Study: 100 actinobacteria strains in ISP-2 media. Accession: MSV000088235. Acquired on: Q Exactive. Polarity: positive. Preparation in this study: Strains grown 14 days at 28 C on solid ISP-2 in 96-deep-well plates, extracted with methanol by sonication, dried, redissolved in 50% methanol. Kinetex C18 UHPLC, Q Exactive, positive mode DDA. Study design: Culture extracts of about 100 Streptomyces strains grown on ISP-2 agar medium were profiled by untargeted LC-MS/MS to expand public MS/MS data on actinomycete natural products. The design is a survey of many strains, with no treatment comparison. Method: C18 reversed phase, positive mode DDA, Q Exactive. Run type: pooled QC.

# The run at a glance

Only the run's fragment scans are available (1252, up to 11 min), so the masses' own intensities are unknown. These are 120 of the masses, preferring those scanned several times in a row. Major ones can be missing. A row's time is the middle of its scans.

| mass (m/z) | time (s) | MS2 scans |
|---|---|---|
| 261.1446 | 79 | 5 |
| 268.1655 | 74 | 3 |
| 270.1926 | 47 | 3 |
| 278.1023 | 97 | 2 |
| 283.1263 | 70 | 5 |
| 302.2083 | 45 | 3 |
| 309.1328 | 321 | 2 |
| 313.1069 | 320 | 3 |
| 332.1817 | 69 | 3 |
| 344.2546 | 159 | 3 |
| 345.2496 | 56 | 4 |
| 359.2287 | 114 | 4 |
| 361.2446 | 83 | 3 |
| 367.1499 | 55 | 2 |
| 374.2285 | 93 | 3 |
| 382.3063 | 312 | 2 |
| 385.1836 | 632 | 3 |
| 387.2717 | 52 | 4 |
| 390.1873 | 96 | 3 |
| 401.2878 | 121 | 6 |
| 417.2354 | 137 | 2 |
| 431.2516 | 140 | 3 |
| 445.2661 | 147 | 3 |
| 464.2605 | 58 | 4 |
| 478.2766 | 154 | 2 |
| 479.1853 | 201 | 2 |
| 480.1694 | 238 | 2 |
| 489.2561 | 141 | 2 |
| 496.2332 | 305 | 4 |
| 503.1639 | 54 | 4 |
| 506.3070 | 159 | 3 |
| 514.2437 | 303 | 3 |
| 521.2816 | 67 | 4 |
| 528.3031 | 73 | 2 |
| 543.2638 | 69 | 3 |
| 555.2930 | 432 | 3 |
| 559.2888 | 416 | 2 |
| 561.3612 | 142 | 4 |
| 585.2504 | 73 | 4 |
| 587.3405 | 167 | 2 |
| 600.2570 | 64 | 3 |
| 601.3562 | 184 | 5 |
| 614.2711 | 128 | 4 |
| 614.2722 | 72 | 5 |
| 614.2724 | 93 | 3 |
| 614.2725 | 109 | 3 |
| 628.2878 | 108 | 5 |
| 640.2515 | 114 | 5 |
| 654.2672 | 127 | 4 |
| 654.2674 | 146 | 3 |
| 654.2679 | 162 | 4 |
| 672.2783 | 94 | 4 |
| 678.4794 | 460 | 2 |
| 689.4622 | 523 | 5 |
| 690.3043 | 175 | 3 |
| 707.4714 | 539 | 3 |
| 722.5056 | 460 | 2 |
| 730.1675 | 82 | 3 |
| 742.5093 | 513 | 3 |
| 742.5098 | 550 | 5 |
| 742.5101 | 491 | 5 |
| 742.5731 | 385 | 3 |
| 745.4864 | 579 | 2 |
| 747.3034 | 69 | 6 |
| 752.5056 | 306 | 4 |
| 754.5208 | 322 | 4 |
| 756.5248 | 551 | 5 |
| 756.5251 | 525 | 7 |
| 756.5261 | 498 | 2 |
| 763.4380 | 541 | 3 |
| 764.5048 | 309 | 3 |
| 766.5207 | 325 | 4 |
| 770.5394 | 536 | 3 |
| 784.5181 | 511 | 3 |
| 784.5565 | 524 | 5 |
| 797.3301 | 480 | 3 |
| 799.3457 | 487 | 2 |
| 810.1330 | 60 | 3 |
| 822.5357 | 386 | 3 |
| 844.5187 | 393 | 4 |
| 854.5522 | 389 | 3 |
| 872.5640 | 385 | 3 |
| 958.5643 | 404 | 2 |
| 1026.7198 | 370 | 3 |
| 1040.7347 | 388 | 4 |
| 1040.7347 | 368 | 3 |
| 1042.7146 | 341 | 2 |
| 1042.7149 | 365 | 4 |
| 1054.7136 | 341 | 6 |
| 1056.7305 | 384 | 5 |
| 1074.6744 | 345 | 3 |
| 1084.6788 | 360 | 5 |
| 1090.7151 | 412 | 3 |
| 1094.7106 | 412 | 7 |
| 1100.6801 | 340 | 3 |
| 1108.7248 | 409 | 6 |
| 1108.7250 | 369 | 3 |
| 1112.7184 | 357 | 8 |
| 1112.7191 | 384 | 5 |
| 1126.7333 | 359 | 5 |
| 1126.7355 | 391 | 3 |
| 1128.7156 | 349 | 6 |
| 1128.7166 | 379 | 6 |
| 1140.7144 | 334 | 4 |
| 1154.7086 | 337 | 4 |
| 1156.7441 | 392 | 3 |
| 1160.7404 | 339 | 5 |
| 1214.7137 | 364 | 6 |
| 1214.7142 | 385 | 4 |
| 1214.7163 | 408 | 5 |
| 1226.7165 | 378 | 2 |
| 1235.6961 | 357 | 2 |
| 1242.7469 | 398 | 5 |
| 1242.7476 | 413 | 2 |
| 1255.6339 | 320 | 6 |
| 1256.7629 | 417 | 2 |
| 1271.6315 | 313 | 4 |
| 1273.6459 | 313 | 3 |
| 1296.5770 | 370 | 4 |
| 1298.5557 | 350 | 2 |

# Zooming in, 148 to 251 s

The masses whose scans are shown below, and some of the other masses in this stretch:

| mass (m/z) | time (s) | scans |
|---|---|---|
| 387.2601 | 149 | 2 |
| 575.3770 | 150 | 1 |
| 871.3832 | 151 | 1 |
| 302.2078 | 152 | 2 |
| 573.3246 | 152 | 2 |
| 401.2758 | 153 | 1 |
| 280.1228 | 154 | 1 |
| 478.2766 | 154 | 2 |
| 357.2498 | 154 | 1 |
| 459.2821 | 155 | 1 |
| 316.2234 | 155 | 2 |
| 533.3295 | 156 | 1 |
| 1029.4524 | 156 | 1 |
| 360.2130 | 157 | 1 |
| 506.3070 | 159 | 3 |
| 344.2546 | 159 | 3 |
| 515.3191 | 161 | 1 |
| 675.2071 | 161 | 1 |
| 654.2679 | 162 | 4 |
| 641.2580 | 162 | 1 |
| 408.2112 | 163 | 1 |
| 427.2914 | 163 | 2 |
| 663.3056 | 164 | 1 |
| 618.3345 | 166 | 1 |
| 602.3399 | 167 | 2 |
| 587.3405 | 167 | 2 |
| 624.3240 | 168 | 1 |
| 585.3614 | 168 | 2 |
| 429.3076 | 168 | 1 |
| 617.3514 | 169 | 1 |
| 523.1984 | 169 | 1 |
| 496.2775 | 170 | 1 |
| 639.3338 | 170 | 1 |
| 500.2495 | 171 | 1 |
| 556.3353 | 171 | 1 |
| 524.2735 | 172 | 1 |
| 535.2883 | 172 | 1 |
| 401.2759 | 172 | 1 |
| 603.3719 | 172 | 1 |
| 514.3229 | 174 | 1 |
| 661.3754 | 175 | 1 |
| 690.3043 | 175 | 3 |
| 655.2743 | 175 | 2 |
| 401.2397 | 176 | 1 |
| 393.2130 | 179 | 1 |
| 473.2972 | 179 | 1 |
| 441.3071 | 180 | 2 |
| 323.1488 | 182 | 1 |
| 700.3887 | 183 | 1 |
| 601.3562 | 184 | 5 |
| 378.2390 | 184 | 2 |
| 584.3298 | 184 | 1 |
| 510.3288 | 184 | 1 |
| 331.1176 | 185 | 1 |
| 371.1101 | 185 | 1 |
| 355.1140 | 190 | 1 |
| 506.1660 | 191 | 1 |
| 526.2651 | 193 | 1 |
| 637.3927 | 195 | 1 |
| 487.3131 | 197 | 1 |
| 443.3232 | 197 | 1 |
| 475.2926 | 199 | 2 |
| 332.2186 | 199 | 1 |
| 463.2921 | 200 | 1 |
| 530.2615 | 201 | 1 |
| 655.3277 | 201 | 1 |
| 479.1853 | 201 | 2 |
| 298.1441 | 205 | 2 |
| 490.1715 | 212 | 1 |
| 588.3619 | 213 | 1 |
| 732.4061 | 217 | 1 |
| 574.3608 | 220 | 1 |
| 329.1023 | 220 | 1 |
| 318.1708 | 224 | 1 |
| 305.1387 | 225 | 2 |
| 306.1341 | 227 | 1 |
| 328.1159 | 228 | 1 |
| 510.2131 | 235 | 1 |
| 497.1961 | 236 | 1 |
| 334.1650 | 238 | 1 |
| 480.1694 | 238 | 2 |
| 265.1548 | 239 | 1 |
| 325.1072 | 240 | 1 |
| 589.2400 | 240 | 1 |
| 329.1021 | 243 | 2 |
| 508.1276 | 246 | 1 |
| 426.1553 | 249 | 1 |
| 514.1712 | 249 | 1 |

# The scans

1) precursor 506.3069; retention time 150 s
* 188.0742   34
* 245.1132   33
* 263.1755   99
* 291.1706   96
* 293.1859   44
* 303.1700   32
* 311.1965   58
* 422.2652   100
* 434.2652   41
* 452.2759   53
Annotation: Neutral losses: 3 H2O to 452.2759.

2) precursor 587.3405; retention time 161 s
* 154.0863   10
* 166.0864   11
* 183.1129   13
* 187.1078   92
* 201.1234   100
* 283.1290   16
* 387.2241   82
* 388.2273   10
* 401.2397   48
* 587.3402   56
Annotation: [M+H]+, C26H46N6O9, O=C1CCC(=O)N(O)CCCCCNC(=O)CCC(=O)N(O)CCCCNC(=O)CCC(=O)N(O)CCCCCN1, desmethylenylnocardamine [level 2].
Peak assignments:
- m/z 154.0863 C8H12NO2+
- m/z 166.0864 C9H12NO2+
- m/z 183.1129 C9H15N2O2+
- m/z 187.1078 C8H15N2O3+
- m/z 201.1234 C9H17N2O3+
- m/z 283.1290 C13H19N2O5+
- m/z 387.2241 C17H31N4O6+
- m/z 401.2397 C18H33N4O6+
- m/z 587.3402 C26H47N6O9+ (precursor)

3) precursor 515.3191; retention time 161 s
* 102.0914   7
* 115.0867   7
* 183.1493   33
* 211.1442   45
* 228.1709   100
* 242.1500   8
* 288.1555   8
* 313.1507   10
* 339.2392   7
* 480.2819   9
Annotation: Likely formula C23H42N6O7 ([M+H]+, ion C23H43N6O7+). Estimated probability 0.82. Class: Polypeptides.
Peak assignments:
- m/z 102.0914 C5H12NO+
- m/z 115.0867 C5H11N2O+
- m/z 183.1493 C10H19N2O+
- m/z 211.1442 C11H19N2O2+
- m/z 228.1709 C11H22N3O2+
- m/z 242.1500 C11H20N3O3+
- m/z 288.1555 C12H22N3O5+
- m/z 313.1507 C13H21N4O5+
- m/z 480.2819 C23H38N5O6+ (H2O + NH3 lost)

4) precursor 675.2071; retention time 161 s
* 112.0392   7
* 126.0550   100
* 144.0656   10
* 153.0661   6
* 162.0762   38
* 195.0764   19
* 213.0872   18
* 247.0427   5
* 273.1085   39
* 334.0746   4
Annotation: Small ions: 162.0762 C6H12NO4+, 153.0661 C7H9N2O2+, 144.0656 C6H10NO3+, 126.0550 C6H8NO2+, 112.0392 C5H6NO2+.

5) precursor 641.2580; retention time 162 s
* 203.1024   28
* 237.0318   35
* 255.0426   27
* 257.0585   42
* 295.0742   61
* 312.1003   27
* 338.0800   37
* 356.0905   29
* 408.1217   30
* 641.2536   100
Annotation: No confident match or formula.

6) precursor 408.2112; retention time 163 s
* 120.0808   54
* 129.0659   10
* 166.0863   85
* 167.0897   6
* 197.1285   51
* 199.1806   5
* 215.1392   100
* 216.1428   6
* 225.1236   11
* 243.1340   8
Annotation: [M+H]+ of C20H29N3O6; a weak lead is Glu-Ile-Phe, CCC(C)C(NC(=O)C(N)CCC(=O)O)C(=O)NC(Cc1ccccc1)C(=O)O or something close to it. Estimated probability 0.52.
Peak assignments:
- m/z 120.0808 C8H10N+
- m/z 129.0659 C5H9N2O2+
- m/z 166.0863 C9H12NO2+
- m/z 197.1285 C10H17N2O2+
- m/z 199.1806 C11H23N2O+
- m/z 215.1392 C10H19N2O3+
- m/z 225.1236 C11H17N2O3+
- m/z 243.1340 C11H19N2O4+

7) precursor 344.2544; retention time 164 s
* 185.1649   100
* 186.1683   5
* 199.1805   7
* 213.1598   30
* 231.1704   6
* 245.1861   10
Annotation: [M+H]+ of C17H33N3O4; a weak lead is Ile-Val-Leu, CCC(C)C(N)C(=O)NC(C(=O)NC(CC(C)C)C(=O)O)C(C)C or something close to it. Estimated probability 0.51. Class: Polypeptides.
Peak assignments:
- m/z 185.1649 C10H21N2O+
- m/z 199.1805 C11H23N2O+
- m/z 213.1598 C11H21N2O2+
- m/z 231.1704 C11H23N2O3+
- m/z 245.1861 C12H25N2O3+ (C5H9NO lost)

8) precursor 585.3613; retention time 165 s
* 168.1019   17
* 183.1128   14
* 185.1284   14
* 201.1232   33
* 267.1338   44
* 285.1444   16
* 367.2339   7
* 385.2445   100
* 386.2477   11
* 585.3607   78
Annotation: [M+H]+ of dehydroxynocardamine (C27H48N6O8); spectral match. C1(=O)CCC(=O)NCCCCCN(O)C(=O)CCC(=O)NCCCCCN(O)C(=O)CCC(=O)NCCCCCN1 Stereochemistry is not determined. Belongs to Macrolactams.
Peak assignments:
- m/z 168.1019 C9H14NO2+
- m/z 183.1128 C9H15N2O2+
- m/z 185.1284 C9H17N2O2+
- m/z 201.1232 C9H17N2O3+
- m/z 267.1338 C13H19N2O4+
- m/z 285.1444 C13H21N2O5+
- m/z 385.2445 C18H33N4O5+
- m/z 585.3607 C27H49N6O8+ (precursor)

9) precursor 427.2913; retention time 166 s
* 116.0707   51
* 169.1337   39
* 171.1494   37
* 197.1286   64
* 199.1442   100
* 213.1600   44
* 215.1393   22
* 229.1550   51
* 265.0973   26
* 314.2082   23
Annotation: Likely formula C21H38N4O5 ([M+H]+, ion C21H39N4O5+). Estimated probability 0.99.
Peak assignments:
- m/z 116.0707 C5H10NO2+
- m/z 169.1337 C9H17N2O+
- m/z 171.1494 C9H19N2O+
- m/z 197.1286 C10H17N2O2+
- m/z 199.1442 C10H19N2O2+
- m/z 213.1600 C11H21N2O2+
- m/z 215.1393 C10H19N2O3+
- m/z 229.1550 C11H21N2O3+
- m/z 314.2082 C15H28N3O4+

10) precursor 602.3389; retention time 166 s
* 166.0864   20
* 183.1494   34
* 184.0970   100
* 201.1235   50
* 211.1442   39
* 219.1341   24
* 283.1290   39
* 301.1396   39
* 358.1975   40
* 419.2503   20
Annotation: [M+H]+ of C27H47N5O10; a weak lead is O=C1CCC(=O)N(O)CCCCCNC(=O)CCC(=O)N(O)CCCCCOC(=O)CCC(=O)N(O)CCCCCN1 or something close to it. Estimated probability 0.51.
Structure candidates for C27H47N5O10 [M+H]+, most likely first:
- O=C1CCC(=O)N(O)CCCCCNC(=O)CCC(=O)N(O)CCCCCOC(=O)CCC(=O)N(O)CCCCCN1: 0.28
- not listed: 0.72
Peak assignments:
- m/z 166.0864 C9H12NO2+
- m/z 183.1494 C10H19N2O+
- m/z 184.0970 C9H14NO3+
- m/z 201.1235 C9H17N2O3+
- m/z 211.1442 C11H19N2O2+
- m/z 219.1341 C9H19N2O4+
- m/z 283.1290 C13H19N2O5+
- m/z 301.1396 C13H21N2O6+
- m/z 358.1975 C16H28N3O6+
- m/z 419.2503 C18H35N4O7+

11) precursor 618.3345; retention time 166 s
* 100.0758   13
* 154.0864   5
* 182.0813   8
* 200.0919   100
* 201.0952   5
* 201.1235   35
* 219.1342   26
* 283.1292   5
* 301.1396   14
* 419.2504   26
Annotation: Likely formula C27H47N5O11 ([M+H]+, ion C27H48N5O11+). Estimated probability 0.97. Class: Fatty Acyls.
Peak assignments:
- m/z 100.0758 C5H10NO+
- m/z 154.0864 C8H12NO2+
- m/z 182.0813 C9H12NO3+
- m/z 200.0919 C9H14NO4+
- m/z 201.1235 C9H17N2O3+
- m/z 219.1342 C9H19N2O4+
- m/z 283.1292 C13H19N2O5+
- m/z 301.1396 C13H21N2O6+
- m/z 419.2504 C18H35N4O7+

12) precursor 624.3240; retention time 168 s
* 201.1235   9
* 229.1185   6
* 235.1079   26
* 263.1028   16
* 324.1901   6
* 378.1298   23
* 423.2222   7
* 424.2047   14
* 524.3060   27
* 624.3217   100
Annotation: Appears at about the same time as scan 10, and together they fit one molecule, C27H47N5O10, as [M+H]+ there and [M+Na]+ here. So this ion is probably C27H47N5NaO10+.
Structure candidates for C27H47N5O10 [M+Na]+, most likely first:
- O=C1CCC(=O)N(O)CCCCCNC(=O)CCC(=O)N(O)CCCCCOC(=O)CCC(=O)N(O)CCCCCN1: 0.33
- not listed: 0.67
Peak assignments:
- m/z 201.1235 C9H17N2O3+
- m/z 229.1185 C10H17N2O4+
- m/z 235.1079 C12H15N2O3+
- m/z 263.1028 C13H15N2O4+
- m/z 324.1901 C14H27N3NaO4+
- m/z 378.1298 C17H23NaO8+•
- m/z 624.3217 C27H47N5NaO10+ (precursor)

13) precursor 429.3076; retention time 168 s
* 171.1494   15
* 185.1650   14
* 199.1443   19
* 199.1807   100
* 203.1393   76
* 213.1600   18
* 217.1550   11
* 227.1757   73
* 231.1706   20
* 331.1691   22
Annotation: Likely formula C21H40N4O5 ([M+H]+, ion C21H41N4O5+). Estimated probability 0.97.
Peak assignments:
- m/z 171.1494 C9H19N2O+
- m/z 185.1650 C10H21N2O+
- m/z 199.1443 C10H19N2O2+
- m/z 199.1807 C11H23N2O+
- m/z 203.1393 C9H19N2O3+
- m/z 213.1600 C11H21N2O2+
- m/z 217.1550 C10H21N2O3+
- m/z 227.1757 C12H23N2O2+
- m/z 231.1706 C11H23N2O3+

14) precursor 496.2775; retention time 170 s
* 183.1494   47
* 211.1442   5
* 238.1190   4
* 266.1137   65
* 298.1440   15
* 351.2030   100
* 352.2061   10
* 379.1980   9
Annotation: Likely formula C23H37N5O7 ([M+H]+, ion C23H38N5O7+). Estimated probability 0.96. Class: Polypeptides.
Structure candidates for C23H37N5O7 [M+H]+, most likely first:
- CCC(C)C(NC(=O)C1CCCN1C(=O)CNC(=O)C1CCC(=O)N1)C(=O)NC(C(=O)O)C(C)C (in silico): 0.15
- CC(C)CC(NC(=O)C1CCCN1C(=O)CNC(=O)C1CCC(=O)N1)C(=O)NC(C(=O)O)C(C)C (in silico): 0.04
- not listed: 0.81
Peak assignments:
- m/z 183.1494 C10H19N2O+
- m/z 211.1442 C11H19N2O2+
- m/z 238.1190 C11H16N3O3+
- m/z 266.1137 C12H16N3O4+
- m/z 351.2030 C17H27N4O4+
- m/z 379.1980 C18H27N4O5+

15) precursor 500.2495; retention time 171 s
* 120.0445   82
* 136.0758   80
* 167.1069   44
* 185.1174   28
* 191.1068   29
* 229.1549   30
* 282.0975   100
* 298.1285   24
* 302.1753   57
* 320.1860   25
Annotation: Likely formula C24H37NO10 ([M+H]+, ion C24H38NO10+). Estimated probability 1.00.
Peak assignments:
- m/z 120.0445 C7H6NO+
- m/z 136.0758 C8H10NO+
- m/z 167.1069 C10H15O2+
- m/z 185.1174 C10H17O3+
- m/z 191.1068 C12H15O2+
- m/z 282.0975 C13H16NO6+
- m/z 298.1285 C14H20NO6+
- m/z 302.1753 C18H24NO3+
- m/z 320.1860 C18H26NO4+

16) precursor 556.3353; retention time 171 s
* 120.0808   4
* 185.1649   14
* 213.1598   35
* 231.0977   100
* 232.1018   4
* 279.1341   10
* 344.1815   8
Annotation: Likely formula C26H45N5O8 ([M+H]+, ion C26H46N5O8+). Estimated probability 0.95. Class: Polypeptides.
Peak assignments:
- m/z 120.0808 C8H10N+
- m/z 185.1649 C10H21N2O+
- m/z 213.1598 C11H21N2O2+
- m/z 231.0977 C9H15N2O5+
- m/z 279.1341 C14H19N2O4+
- m/z 344.1815 C15H26N3O6+

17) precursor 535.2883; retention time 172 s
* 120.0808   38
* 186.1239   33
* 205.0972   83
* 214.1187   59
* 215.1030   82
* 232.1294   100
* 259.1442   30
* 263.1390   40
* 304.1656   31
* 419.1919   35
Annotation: Likely formula C25H38N6O7 ([M+H]+, ion C25H39N6O7+). Estimated probability 0.99. Class: Polypeptides.
Peak assignments:
- m/z 120.0808 C8H10N+
- m/z 186.1239 C8H16N3O2+
- m/z 205.0972 C11H13N2O2+
- m/z 214.1187 C9H16N3O3+
- m/z 215.1030 C9H15N2O4+
- m/z 232.1294 C9H18N3O4+
- m/z 259.1442 C15H19N2O2+
- m/z 263.1390 C14H19N2O3+
- m/z 304.1656 C16H22N3O3+
- m/z 419.1919 C20H27N4O6+

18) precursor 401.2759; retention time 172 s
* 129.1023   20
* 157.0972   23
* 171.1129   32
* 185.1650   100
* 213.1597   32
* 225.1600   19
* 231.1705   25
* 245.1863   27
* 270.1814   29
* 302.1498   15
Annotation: Likely formula C19H36N4O5 ([M+H]+, ion C19H37N4O5+). Estimated probability 0.99.
Peak assignments:
- m/z 129.1023 C6H13N2O+
- m/z 157.0972 C7H13N2O2+
- m/z 171.1129 C8H15N2O2+
- m/z 185.1650 C10H21N2O+
- m/z 213.1597 C11H21N2O2+
- m/z 225.1600 C12H21N2O2+
- m/z 231.1705 C11H23N2O3+
- m/z 245.1863 C12H25N2O3+
- m/z 270.1814 C13H24N3O3+

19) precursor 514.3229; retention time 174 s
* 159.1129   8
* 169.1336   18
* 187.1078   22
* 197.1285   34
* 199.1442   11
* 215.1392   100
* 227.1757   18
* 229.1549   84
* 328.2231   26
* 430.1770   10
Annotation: Tentative composition C24H44N5O7+. The call may need more than this one scan. Estimated probability 0.57.
Peak assignments:
- m/z 159.1129 C7H15N2O2+
- m/z 169.1336 C9H17N2O+
- m/z 187.1078 C8H15N2O3+
- m/z 197.1285 C10H17N2O2+
- m/z 199.1442 C10H19N2O2+
- m/z 215.1392 C10H19N2O3+
- m/z 227.1757 C12H23N2O2+
- m/z 229.1549 C11H21N2O3+
- m/z 328.2231 C16H30N3O4+

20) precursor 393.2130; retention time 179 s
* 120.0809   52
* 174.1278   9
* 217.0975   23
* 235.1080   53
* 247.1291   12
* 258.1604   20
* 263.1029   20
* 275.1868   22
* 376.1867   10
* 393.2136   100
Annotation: Likely formula C19H28N4O5 ([M+H]+, ion C19H29N4O5+). Estimated probability 0.98.
Peak assignments:
- m/z 120.0809 C8H10N+
- m/z 174.1278 C12H16N+
- m/z 217.0975 C12H13N2O2+
- m/z 235.1080 C12H15N2O3+
- m/z 247.1291 C10H19N2O5+
- m/z 258.1604 C15H20N3O+
- m/z 263.1029 C13H15N2O4+
- m/z 275.1868 C15H23N4O+
- m/z 376.1867 C19H26N3O5+ (NH3 lost)
- m/z 393.2136 C19H29N4O5+ (precursor)

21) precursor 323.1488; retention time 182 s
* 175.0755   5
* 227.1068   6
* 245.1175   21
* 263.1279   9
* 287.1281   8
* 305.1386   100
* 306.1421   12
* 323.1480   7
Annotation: Likely formula C17H22O6 ([M+H]+, ion C17H23O6+). Estimated probability 0.99.
Peak assignments:
- m/z 175.0755 C11H11O2+
- m/z 227.1068 C15H15O2+
- m/z 245.1175 C15H17O3+ (C2H6O3 lost)
- m/z 263.1279 C15H19O4+ (C2H4O2 lost)
- m/z 287.1281 C17H19O4+ (2 H2O lost)
- m/z 305.1386 C17H21O5+ (H2O lost)
- m/z 323.1480 C17H23O6+ (precursor)

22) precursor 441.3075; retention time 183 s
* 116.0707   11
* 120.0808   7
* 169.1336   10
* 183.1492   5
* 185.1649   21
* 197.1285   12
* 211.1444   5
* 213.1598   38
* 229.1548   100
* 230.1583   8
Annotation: Likely formula C22H40N4O5 ([M+H]+, ion C22H41N4O5+). Estimated probability 0.95.
Peak assignments:
- m/z 116.0707 C5H10NO2+
- m/z 120.0808 C8H10N+
- m/z 169.1336 C9H17N2O+
- m/z 183.1492 C10H19N2O+
- m/z 185.1649 C10H21N2O+
- m/z 197.1285 C10H17N2O2+
- m/z 211.1444 C11H19N2O2+
- m/z 213.1598 C11H21N2O2+
- m/z 229.1548 C11H21N2O3+

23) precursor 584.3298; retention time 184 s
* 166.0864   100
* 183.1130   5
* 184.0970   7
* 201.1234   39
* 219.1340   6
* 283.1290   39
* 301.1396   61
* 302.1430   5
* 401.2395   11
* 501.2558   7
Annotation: The ion is C27H46N5O9+. Estimated probability 0.97.
Peak assignments:
- m/z 166.0864 C9H12NO2+
- m/z 183.1130 C9H15N2O2+
- m/z 184.0970 C9H14NO3+
- m/z 201.1234 C9H17N2O3+
- m/z 219.1340 C9H19N2O4+
- m/z 283.1290 C13H19N2O5+
- m/z 301.1396 C13H21N2O6+
- m/z 401.2395 C18H33N4O6+
- m/z 501.2558 C22H37N4O9+ (C5H9N lost)

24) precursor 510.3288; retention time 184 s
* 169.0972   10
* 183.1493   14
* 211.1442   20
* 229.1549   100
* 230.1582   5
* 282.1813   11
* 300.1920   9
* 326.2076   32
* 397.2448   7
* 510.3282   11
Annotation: Likely formula C25H43N5O6 ([M+H]+, ion C25H44N5O6+). Estimated probability 0.99. Class: Polypeptides.
Peak assignments:
- m/z 169.0972 C8H13N2O2+
- m/z 183.1493 C10H19N2O+
- m/z 211.1442 C11H19N2O2+
- m/z 229.1549 C11H21N2O3+
- m/z 282.1813 C14H24N3O3+
- m/z 300.1920 C14H26N3O4+
- m/z 326.2076 C16H28N3O4+
- m/z 397.2448 C19H33N4O5+
- m/z 510.3282 C25H44N5O6+ (precursor)

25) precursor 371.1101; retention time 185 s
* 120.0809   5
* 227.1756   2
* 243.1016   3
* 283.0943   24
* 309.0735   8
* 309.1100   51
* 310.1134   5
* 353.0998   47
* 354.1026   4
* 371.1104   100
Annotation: Likely formula C18H20O7 ([M+Na]+, ion C18H20NaO7+). Estimated probability 0.97.
Peak assignments:
- m/z 243.1016 C15H15O3+
- m/z 283.0943 C15H16NaO4+ (C3H4O3 lost)
- m/z 309.0735 C16H14NaO5+ (C2H6O2 lost)
- m/z 309.1100 C17H18NaO4+ (CH2O3 lost)
- m/z 353.0998 C18H18NaO6+ (H2O lost)
- m/z 371.1104 C18H20NaO7+ (precursor)

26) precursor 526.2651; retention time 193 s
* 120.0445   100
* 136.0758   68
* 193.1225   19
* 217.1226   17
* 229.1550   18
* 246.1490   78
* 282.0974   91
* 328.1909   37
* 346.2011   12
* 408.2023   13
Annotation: Likely formula C26H39NO10 ([M+H]+, ion C26H40NO10+). Estimated probability 0.97. Class: Fatty Acyls.
Peak assignments:
- m/z 120.0445 C7H6NO+
- m/z 136.0758 C8H10NO+
- m/z 193.1225 C12H17O2+
- m/z 217.1226 C14H17O2+
- m/z 246.1490 C15H20NO2+
- m/z 282.0974 C13H16NO6+
- m/z 328.1909 C20H26NO3+
- m/z 346.2011 C20H28NO4+
- m/z 408.2023 C21H30NO7+

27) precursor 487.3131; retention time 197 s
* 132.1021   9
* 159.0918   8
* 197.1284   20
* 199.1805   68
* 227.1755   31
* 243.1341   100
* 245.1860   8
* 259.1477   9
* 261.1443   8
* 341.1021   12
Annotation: Likely formula C23H42N4O7 ([M+H]+, ion C23H43N4O7+). Estimated probability 0.93.
Peak assignments:
- m/z 132.1021 C6H14NO2+
- m/z 159.0918 C10H11N2+
- m/z 197.1284 C10H17N2O2+
- m/z 199.1805 C11H23N2O+
- m/z 227.1755 C12H23N2O2+
- m/z 243.1341 C11H19N2O4+
- m/z 245.1860 C12H25N2O3+
- m/z 259.1477 C20H19+
- m/z 261.1443 C11H21N2O5+

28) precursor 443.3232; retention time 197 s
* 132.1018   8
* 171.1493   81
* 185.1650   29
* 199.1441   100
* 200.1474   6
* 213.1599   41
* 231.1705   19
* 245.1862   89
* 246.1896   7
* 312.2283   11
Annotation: Likely formula C22H42N4O5 ([M+H]+, ion C22H43N4O5+). Estimated probability 0.99.
Peak assignments:
- m/z 132.1018 C6H14NO2+
- m/z 171.1493 C9H19N2O+
- m/z 185.1650 C10H21N2O+
- m/z 199.1441 C10H19N2O2+
- m/z 213.1599 C11H21N2O2+
- m/z 231.1705 C11H23N2O3+
- m/z 245.1862 C12H25N2O3+
- m/z 312.2283 C16H30N3O3+

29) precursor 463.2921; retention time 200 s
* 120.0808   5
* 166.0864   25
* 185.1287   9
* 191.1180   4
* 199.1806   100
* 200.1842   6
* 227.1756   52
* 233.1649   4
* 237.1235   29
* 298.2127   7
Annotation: Likely formula C24H38N4O5 ([M+H]+, ion C24H39N4O5+). Estimated probability 1.00. Class: Polypeptides.
Structure candidates for C24H38N4O5 [M+H]+, most likely first:
- CC(C)CC(N)C(=O)NC(CC(C)C)C(=O)NC(C)C(=O)NC(Cc1ccccc1)C(=O)O: 0.10
- not listed: 0.90
Peak assignments:
- m/z 120.0808 C8H10N+
- m/z 166.0864 C9H12NO2+
- m/z 185.1287 C9H17N2O2+
- m/z 191.1180 C11H15N2O+
- m/z 199.1806 C11H23N2O+
- m/z 227.1756 C12H23N2O2+
- m/z 233.1649 C14H21N2O+
- m/z 237.1235 C12H17N2O3+
- m/z 298.2127 C15H28N3O3+

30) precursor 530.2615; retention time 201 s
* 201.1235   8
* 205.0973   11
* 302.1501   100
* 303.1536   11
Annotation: Likely formula C26H35N5O7 ([M+H]+, ion C26H36N5O7+). Estimated probability 1.00.
Structure candidates for C26H35N5O7 [M+H]+, most likely first:
- CCC(C)C(NC(=O)C(N)CC(=O)O)C(=O)N1CCCC1C(=O)NC(Cc1c[nH]c2ccccc12)C(=O)O (in silico): 0.06
- CC(C)CC(NC(=O)C(N)CC(=O)O)C(=O)N1CCCC1C(=O)NC(Cc1c[nH]c2ccccc12)C(=O)O (in silico): 0.05
- not listed: 0.89
Peak assignments:
- m/z 201.1235 C9H17N2O3+
- m/z 205.0973 C11H13N2O2+
- m/z 302.1501 C16H20N3O3+

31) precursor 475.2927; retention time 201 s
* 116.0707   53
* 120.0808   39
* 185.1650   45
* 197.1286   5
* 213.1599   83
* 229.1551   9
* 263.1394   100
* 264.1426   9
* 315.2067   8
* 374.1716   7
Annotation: Likely formula C25H38N4O5 ([M+H]+, ion C25H39N4O5+). Estimated probability 0.98.
Structure candidates for C25H38N4O5 [M+H]+, most likely first:
- CC(C)CC(N)C(=O)NC(C(=O)NC(Cc1ccccc1)C(=O)N1CCCC1C(=O)O)C(C)C (in silico): 0.06
- CCC(C)C(N)C(=O)NC(C(=O)NC(Cc1ccccc1)C(=O)N1CCCC1C(=O)O)C(C)C (in silico): 0.04
- not listed: 0.90
Peak assignments:
- m/z 116.0707 C5H10NO2+
- m/z 120.0808 C8H10N+
- m/z 185.1650 C10H21N2O+
- m/z 197.1286 C10H17N2O2+
- m/z 213.1599 C11H21N2O2+
- m/z 229.1551 C11H21N2O3+
- m/z 263.1394 C14H19N2O3+
- m/z 315.2067 C19H27N2O2+
- m/z 374.1716 C19H24N3O5+

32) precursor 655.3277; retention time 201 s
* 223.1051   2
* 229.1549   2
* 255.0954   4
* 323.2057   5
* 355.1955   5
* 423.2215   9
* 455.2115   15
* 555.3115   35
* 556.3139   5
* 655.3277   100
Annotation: Likely formula C27H48N6O11 ([M+Na]+, ion C27H48N6NaO11+). Estimated probability 0.99. Class: Fatty Acyls.
Peak assignments:
- m/z 223.1051 C9H16N2NaO3+
- m/z 229.1549 C11H21N2O3+
- m/z 255.0954 C9H16N2NaO5+
- m/z 555.3115 C23H44N6NaO8+
- m/z 655.3277 C27H48N6NaO11+ (precursor)

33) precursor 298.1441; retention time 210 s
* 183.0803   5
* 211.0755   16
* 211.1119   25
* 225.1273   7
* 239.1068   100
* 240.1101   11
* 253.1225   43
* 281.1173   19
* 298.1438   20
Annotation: The ion is C18H20NO3+. Estimated probability 1.00.
Peak assignments:
- m/z 183.0803 C13H11O+
- m/z 211.0755 C14H11O2+ (C4H9NO lost)
- m/z 211.1119 C15H15O+ (C3H5NO2 lost)
- m/z 225.1273 C16H17O+ (C2H3NO2 lost)
- m/z 239.1068 C16H15O2+ (C2H5NO lost)
- m/z 253.1225 C17H17O2+ (CH3NO lost)
- m/z 281.1173 C18H17O3+ (NH3 lost)
- m/z 298.1438 C18H20NO3+ (precursor)

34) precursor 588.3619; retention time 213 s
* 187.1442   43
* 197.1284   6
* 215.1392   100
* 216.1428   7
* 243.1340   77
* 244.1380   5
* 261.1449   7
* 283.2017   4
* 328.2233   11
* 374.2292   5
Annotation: Likely formula C27H49N5O9 ([M+H]+, ion C27H50N5O9+). Estimated probability 0.99.
Peak assignments:
- m/z 187.1442 C9H19N2O2+
- m/z 197.1284 C10H17N2O2+
- m/z 215.1392 C10H19N2O3+
- m/z 243.1340 C11H19N2O4+
- m/z 261.1449 C11H21N2O5+
- m/z 283.2017 C15H27N2O3+
- m/z 328.2233 C16H30N3O4+
- m/z 374.2292 C17H32N3O6+

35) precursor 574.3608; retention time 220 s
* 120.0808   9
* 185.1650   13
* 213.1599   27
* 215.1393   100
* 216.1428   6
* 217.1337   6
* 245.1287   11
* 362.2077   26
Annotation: Likely formula C30H47N5O6 ([M+H]+, ion C30H48N5O6+). Estimated probability 0.99. Class: Polypeptides.
Peak assignments:
- m/z 120.0808 C8H10N+
- m/z 185.1650 C10H21N2O+
- m/z 213.1599 C11H21N2O2+
- m/z 215.1393 C10H19N2O3+
- m/z 217.1337 C13H17N2O+
- m/z 245.1287 C14H17N2O2+
- m/z 362.2077 C19H28N3O4+

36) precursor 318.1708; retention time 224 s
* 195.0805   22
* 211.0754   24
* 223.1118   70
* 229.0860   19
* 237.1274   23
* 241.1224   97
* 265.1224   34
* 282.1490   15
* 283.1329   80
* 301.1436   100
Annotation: Tentative composition C18H24NO4+. Estimated probability 0.82.
Peak assignments:
- m/z 223.1118 C16H15O+
- m/z 229.0860 C14H13O3+ (C4H11NO lost)
- m/z 237.1274 C17H17O+
- m/z 241.1224 C16H17O2+ (C2H7NO2 lost)
- m/z 265.1224 C18H17O2+ (2 H2O + NH3 lost)
- m/z 282.1490 C18H20NO2+ (2 H2O lost)
- m/z 283.1329 C18H19O3+ (H2O + NH3 lost)
- m/z 301.1436 C18H21O4+ (NH3 lost)

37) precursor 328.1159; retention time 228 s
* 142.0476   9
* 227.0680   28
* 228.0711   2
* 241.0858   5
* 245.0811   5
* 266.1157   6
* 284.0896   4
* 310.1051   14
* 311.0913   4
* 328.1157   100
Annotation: Likely formula C16H19NO5 ([M+Na]+, ion C16H19NNaO5+). Estimated probability 0.92.
Peak assignments:
- m/z 142.0476 C4H9NNaO3+
- m/z 227.0680 C12H12NaO3+
- m/z 241.0858 C15H13O3+
- m/z 245.0811 C14H13O4+ (C2H6NNaO lost)
- m/z 266.1157 C15H17NNaO2+ (CH2O3 lost)
- m/z 284.0896 C14H15NNaO4+ (C2H4O lost)
- m/z 310.1051 C16H17NNaO4+ (H2O lost)
- m/z 328.1157 C16H19NNaO5+ (precursor)

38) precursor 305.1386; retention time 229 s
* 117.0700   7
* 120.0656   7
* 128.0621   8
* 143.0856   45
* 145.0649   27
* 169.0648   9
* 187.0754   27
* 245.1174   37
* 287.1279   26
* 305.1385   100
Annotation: The ion is C17H21O5+. Estimated probability 0.99.
Peak assignments:
- m/z 117.0700 C9H9+
- m/z 128.0621 C10H8+•
- m/z 143.0856 C11H11+
- m/z 145.0649 C10H9O+
- m/z 169.0648 C12H9O+
- m/z 187.0754 C12H11O2+
- m/z 245.1174 C15H17O3+ (C2H4O2 lost)
- m/z 287.1279 C17H19O4+ (H2O lost)
- m/z 305.1385 C17H21O5+ (precursor)

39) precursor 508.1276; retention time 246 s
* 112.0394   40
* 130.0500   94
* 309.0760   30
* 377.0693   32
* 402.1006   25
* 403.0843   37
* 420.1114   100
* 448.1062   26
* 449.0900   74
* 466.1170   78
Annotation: Likely formula C23H25NO10S ([M+H]+, ion C23H26NO10S+). Estimated probability 0.98.
Peak assignments:
- m/z 112.0394 C5H6NO2+
- m/z 130.0500 C5H8NO3+
- m/z 309.0760 C18H13O5+
- m/z 377.0693 C18H17O7S+
- m/z 402.1006 C20H20NO6S+
- m/z 403.0843 C20H19O7S+
- m/z 420.1114 C20H22NO7S+ (C3H4O3 lost)
- m/z 448.1062 C21H22NO8S+ (C2H4O2 lost)
- m/z 449.0900 C21H21O9S+ (C2H5NO lost)
- m/z 466.1170 C21H24NO9S+ (C2H2O lost)

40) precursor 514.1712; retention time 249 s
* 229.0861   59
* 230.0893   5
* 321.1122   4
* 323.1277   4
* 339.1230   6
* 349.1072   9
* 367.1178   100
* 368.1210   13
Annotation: The ion is C26H28NO10+. Estimated probability 0.94.
Peak assignments:
- m/z 229.0861 C14H13O3+
- m/z 321.1122 C20H17O4+
- m/z 323.1277 C20H19O4+
- m/z 339.1230 C20H19O5+
- m/z 349.1072 C21H17O5+
- m/z 367.1178 C21H19O6+

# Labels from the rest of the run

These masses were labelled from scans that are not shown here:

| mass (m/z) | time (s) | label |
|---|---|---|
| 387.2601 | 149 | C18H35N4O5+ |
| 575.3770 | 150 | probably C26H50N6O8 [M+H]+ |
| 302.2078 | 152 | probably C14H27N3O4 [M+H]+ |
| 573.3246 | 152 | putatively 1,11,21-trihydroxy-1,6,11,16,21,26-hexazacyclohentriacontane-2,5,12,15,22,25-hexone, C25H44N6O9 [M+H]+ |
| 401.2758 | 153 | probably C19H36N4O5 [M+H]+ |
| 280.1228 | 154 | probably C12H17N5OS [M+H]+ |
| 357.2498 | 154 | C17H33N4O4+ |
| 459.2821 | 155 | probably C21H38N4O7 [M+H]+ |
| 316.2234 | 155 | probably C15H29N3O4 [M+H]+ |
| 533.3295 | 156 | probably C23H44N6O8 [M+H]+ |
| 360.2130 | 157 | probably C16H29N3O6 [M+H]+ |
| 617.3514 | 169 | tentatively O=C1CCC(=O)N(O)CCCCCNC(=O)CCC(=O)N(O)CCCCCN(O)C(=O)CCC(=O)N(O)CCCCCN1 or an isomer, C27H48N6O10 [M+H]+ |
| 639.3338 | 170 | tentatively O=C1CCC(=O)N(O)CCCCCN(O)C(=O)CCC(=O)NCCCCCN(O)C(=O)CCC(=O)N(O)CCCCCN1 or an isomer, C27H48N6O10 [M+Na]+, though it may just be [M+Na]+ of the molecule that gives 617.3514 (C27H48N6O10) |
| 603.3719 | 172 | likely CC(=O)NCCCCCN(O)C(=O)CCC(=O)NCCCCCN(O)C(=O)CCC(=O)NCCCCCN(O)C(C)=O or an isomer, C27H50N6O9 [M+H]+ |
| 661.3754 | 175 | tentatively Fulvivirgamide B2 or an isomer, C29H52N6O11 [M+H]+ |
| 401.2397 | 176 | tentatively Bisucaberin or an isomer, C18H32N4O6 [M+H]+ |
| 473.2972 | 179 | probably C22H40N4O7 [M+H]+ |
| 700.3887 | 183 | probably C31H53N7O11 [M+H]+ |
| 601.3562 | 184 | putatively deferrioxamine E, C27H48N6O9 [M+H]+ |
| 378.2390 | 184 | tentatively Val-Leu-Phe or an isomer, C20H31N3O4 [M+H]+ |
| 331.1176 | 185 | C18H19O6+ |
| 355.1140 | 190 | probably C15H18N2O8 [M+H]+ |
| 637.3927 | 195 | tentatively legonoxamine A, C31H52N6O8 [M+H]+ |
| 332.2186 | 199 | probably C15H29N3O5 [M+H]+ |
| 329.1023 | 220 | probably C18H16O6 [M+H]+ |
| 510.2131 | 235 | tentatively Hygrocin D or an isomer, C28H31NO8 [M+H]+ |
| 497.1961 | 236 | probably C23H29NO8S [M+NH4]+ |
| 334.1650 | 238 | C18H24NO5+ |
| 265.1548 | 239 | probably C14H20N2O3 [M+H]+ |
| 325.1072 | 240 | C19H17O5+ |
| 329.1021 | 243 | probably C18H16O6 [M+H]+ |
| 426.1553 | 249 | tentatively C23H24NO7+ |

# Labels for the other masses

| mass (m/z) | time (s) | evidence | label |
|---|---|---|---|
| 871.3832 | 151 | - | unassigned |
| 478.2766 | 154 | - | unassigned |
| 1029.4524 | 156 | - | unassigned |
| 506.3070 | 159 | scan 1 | unassigned |
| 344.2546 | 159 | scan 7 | tentatively Ile-Val-Leu or an isomer, C17H33N3O4 [M+H]+ |
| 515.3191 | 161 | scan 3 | probably C23H42N6O7 [M+H]+ |
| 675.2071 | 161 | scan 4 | unassigned |
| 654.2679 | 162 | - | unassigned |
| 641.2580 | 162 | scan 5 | unassigned |
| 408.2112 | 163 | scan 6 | tentatively Glu-Ile-Phe or an isomer, C20H29N3O6 [M+H]+ |
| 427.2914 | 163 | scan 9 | probably C21H38N4O5 [M+H]+ |
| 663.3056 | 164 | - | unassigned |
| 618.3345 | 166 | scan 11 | probably C27H47N5O11 [M+H]+ |
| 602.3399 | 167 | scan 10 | tentatively O=C1CCC(=O)N(O)CCCCCNC(=O)CCC(=O)N(O)CCCCCOC(=O)CCC(=O)N(O)CCCCCN1 or an isomer, C27H47N5O10 [M+H]+ |
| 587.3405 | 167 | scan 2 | putatively desmethylenylnocardamine, C26H46N6O9 [M+H]+ |
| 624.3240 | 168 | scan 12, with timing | probably [M+Na]+ of the molecule that gives 602.3399 (C27H47N5O10) |
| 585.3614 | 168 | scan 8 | putatively dehydroxynocardamine, C27H48N6O8 [M+H]+ |
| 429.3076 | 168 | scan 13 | probably C21H40N4O5 [M+H]+ |
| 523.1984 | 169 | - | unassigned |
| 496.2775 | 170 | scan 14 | probably C23H37N5O7 [M+H]+ |
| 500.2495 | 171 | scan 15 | probably C24H37NO10 [M+H]+ |
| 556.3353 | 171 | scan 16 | probably C26H45N5O8 [M+H]+ |
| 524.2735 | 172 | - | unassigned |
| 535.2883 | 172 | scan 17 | probably C25H38N6O7 [M+H]+ |
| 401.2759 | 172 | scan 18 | probably C19H36N4O5 [M+H]+ |
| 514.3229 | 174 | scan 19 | tentatively C24H44N5O7+ |
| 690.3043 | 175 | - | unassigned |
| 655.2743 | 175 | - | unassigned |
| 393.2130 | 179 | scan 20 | probably C19H28N4O5 [M+H]+ |
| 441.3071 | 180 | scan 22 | probably C22H40N4O5 [M+H]+ |
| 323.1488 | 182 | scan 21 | probably C17H22O6 [M+H]+ |
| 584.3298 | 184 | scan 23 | C27H46N5O9+ |
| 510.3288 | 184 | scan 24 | probably C25H43N5O6 [M+H]+ |
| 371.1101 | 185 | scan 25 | probably C18H20O7 [M+Na]+ |
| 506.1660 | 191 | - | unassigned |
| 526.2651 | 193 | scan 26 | probably C26H39NO10 [M+H]+ |
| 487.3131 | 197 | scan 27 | probably C23H42N4O7 [M+H]+ |
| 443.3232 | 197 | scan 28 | probably C22H42N4O5 [M+H]+ |
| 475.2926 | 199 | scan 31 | probably C25H38N4O5 [M+H]+ |
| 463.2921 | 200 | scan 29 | probably C24H38N4O5 [M+H]+ |
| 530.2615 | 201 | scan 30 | probably C26H35N5O7 [M+H]+ |
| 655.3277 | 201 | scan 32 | probably C27H48N6O11 [M+Na]+ |
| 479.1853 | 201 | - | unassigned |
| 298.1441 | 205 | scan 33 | C18H20NO3+ |
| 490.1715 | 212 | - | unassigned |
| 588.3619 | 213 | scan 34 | probably C27H49N5O9 [M+H]+ |
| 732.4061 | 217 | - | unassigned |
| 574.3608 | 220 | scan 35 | probably C30H47N5O6 [M+H]+ |
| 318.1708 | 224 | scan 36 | tentatively C18H24NO4+ |
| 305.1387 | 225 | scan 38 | C17H21O5+ |
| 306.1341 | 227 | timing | probably [M+H]+ of the molecule that gives 328.1159 (C16H19NO5) |
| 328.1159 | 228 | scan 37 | probably C16H19NO5 [M+Na]+ |
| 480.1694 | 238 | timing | probably [M+H]+ of the molecule that gives 497.1961 (C23H29NO8S) |
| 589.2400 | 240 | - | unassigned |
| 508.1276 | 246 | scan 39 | probably C23H25NO10S [M+H]+ |
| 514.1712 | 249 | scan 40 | C26H28NO10+ |

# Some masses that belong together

- At 167 s, 2 masses probably come from one molecule, tentatively O=C1CCC(=O)N(O)CCCCCNC(=O)CCC(=O)N(O)CCCCCOC(=O)CCC(=O)N(O)CCCCCN1 or an isomer (C27H47N5O10): 602.3399 [M+H]+ and 624.3240 [M+Na]+.
- At 228 s, 2 masses probably come from one molecule, C16H19NO5: 328.1159 [M+Na]+ and 306.1341 [M+H]+.
- At 236 s, 2 masses probably come from one molecule, C23H29NO8S: 497.1961 [M+NH4]+ and 480.1694 [M+H]+.